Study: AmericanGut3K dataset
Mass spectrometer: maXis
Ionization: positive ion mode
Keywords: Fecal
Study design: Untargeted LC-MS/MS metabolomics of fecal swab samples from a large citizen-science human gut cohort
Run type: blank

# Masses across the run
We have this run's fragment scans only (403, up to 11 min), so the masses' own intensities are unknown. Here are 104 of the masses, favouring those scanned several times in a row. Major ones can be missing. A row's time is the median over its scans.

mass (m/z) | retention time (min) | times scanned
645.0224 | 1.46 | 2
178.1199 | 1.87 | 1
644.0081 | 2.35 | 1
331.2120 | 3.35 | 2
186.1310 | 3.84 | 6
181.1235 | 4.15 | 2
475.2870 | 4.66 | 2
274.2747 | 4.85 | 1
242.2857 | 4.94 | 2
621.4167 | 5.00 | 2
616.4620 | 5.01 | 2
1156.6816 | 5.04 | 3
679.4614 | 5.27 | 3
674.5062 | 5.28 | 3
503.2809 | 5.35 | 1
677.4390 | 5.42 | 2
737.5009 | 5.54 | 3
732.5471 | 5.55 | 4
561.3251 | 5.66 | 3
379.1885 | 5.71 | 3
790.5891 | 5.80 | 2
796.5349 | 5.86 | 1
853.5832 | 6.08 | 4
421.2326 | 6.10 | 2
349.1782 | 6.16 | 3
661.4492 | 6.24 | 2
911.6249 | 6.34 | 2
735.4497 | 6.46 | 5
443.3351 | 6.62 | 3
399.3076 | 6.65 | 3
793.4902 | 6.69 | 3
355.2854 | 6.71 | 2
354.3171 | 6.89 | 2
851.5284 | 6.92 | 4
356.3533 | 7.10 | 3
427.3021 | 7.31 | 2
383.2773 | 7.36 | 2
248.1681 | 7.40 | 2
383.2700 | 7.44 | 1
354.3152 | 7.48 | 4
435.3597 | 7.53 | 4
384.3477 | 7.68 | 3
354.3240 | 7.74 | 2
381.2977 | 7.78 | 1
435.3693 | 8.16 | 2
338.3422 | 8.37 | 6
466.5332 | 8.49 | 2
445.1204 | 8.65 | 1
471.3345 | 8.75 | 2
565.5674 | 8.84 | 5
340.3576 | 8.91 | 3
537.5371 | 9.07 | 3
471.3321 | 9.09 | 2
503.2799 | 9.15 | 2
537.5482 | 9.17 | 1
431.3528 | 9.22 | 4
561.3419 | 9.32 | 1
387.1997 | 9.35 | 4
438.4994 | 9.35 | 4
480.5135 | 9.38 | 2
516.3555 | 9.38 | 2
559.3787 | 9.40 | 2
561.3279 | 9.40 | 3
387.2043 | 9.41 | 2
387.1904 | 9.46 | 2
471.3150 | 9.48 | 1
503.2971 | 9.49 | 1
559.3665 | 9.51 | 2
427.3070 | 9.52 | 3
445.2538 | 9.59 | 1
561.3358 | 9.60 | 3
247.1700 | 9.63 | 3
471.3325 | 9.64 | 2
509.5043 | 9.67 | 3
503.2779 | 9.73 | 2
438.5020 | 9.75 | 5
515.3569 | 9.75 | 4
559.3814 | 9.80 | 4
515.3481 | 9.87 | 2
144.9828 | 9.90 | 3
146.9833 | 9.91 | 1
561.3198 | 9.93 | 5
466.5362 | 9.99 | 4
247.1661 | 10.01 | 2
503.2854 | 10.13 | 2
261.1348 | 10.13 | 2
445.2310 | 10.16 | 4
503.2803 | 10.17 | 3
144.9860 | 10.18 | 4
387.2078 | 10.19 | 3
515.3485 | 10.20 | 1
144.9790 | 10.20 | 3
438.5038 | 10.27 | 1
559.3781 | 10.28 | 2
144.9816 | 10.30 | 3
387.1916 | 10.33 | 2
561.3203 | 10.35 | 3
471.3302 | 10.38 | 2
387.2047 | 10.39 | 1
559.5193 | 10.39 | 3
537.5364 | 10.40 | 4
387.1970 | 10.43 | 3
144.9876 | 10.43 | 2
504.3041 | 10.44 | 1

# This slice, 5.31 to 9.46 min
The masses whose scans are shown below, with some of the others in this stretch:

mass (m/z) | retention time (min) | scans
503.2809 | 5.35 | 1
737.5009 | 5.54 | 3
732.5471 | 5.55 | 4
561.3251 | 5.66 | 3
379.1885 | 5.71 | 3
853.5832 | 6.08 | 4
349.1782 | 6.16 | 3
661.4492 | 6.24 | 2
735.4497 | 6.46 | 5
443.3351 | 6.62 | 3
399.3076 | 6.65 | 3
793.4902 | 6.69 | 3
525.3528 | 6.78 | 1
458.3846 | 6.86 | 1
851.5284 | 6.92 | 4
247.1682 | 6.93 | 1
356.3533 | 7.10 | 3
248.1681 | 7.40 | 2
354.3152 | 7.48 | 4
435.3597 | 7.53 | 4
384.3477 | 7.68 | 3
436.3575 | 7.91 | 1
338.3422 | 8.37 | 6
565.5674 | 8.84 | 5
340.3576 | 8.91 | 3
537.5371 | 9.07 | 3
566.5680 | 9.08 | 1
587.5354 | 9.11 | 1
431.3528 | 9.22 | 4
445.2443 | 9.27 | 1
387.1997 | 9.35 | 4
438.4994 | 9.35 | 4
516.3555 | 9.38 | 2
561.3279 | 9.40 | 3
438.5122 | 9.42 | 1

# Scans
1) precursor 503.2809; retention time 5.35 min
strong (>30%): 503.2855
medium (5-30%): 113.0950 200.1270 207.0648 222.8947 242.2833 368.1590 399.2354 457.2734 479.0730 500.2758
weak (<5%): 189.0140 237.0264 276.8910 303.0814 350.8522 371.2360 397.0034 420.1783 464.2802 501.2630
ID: Losses from the precursor: CH2O2 to 457.2734, C5H8O4 to 371.2360. No formula scored well. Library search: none.

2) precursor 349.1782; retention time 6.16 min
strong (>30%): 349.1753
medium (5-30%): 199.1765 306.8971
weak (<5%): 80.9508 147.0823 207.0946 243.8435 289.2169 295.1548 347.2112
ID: Ion formula probably C21H26NaO3+. Another ion of the same compound would help confirm this.

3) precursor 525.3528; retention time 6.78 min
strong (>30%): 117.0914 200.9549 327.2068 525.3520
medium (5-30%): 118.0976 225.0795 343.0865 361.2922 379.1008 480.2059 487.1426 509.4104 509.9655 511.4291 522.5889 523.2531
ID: Ion formula probably C31H50NaO5+. Another ion of the same compound would help confirm this. Some main peaks are unassigned, so the spectrum may be mixed.

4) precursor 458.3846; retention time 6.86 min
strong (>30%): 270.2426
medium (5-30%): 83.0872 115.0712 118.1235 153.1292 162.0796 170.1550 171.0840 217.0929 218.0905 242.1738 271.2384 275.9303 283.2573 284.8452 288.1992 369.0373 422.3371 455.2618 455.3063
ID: Ion formula probably C26H52NO5+.
Peak assignments:
m/z 270.2426 C16H32NO2+
m/z 242.1738 C13H24NO3+

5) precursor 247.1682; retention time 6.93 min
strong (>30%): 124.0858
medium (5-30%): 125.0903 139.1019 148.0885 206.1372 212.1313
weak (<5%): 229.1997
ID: Ion formula probably C12H19N6+. This scan alone may not settle the call.
Peak assignments:
m/z 124.0858 C6H10N3+

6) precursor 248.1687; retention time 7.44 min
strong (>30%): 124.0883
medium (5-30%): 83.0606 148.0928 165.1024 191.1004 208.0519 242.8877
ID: Ion formula probably C12H19N6+. The selected precursor is its M+1 isotope peak.

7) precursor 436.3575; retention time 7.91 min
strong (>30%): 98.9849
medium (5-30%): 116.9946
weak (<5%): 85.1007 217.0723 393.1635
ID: Ion formula probably C23H51NO4P+. This scan alone may not settle the call.
Peak assignments:
m/z 98.9849 H4O4P+

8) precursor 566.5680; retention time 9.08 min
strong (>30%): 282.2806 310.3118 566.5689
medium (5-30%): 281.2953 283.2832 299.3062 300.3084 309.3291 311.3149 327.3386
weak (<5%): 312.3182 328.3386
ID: Ion formula C36H73N2O2+; adduct and structure open. The selected precursor is its M+1 isotope peak.

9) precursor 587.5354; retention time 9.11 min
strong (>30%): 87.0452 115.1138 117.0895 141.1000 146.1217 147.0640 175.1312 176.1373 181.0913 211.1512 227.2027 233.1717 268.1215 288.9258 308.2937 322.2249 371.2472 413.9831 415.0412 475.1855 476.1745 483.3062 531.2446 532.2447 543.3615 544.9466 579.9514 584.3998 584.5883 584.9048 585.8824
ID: Ion formula probably C37H72NaO3+. Another ion of the same compound would help confirm this.

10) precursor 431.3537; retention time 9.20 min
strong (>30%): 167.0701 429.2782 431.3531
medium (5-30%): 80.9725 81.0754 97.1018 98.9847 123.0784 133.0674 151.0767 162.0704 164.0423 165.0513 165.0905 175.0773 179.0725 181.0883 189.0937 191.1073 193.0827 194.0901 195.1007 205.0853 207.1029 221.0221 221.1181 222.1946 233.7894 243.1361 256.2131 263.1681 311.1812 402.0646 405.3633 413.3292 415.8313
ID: Ion formula C28H47O3+; adduct and structure open. This scan alone may not settle the call.

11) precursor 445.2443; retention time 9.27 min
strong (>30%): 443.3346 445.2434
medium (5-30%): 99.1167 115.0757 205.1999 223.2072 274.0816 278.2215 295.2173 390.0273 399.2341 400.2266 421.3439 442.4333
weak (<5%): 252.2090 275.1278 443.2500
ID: Low-mass fragments fit 115.0757 C6H11O2+, 99.1167 C7H15+. No formula scored well. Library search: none.

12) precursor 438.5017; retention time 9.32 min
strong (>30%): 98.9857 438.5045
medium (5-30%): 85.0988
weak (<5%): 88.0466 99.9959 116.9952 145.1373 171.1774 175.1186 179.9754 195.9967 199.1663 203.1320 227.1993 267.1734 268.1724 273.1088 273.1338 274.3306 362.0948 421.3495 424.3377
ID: Reads as inorganic or metal-containing ion.

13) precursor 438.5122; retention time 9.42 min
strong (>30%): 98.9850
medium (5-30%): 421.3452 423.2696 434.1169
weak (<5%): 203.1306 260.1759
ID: Reads as inorganic or metal-containing ion. This scan alone may not settle the call.

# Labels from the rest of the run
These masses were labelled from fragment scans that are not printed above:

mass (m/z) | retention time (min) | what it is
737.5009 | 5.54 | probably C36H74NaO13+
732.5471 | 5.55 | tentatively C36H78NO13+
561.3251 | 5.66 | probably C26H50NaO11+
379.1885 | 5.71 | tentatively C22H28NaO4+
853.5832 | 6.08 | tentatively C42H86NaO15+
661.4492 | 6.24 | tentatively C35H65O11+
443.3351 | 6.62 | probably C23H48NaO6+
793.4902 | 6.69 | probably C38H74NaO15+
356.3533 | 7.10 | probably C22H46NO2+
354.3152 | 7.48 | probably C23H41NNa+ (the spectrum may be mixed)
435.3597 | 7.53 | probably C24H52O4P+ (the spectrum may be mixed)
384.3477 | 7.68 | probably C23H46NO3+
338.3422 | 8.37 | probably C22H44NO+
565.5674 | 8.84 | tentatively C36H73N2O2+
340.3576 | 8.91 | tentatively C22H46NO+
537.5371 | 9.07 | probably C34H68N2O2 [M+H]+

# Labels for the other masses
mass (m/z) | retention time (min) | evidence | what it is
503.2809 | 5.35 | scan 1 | unassigned
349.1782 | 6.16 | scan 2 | tentatively C21H26NaO3+
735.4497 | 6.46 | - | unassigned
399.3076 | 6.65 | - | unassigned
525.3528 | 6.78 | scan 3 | tentatively C31H50NaO5+ (the spectrum may be mixed)
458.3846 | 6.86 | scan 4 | tentatively C26H52NO5+
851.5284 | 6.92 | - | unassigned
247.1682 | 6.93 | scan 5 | tentatively C12H19N6+
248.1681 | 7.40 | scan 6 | perhaps an isotope peak of C12H19N6+
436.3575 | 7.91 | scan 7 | tentatively C23H51NO4P+
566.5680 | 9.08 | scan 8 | perhaps an isotope peak of C36H73N2O2+
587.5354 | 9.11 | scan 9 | tentatively C37H72NaO3+
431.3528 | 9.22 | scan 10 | probably C28H47O3+
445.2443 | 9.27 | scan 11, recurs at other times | unassigned (perhaps background, or a peak's tail)
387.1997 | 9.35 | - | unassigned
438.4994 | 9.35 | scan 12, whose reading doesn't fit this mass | unassigned
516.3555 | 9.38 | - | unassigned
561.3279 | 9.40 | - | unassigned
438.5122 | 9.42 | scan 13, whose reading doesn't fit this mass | unassigned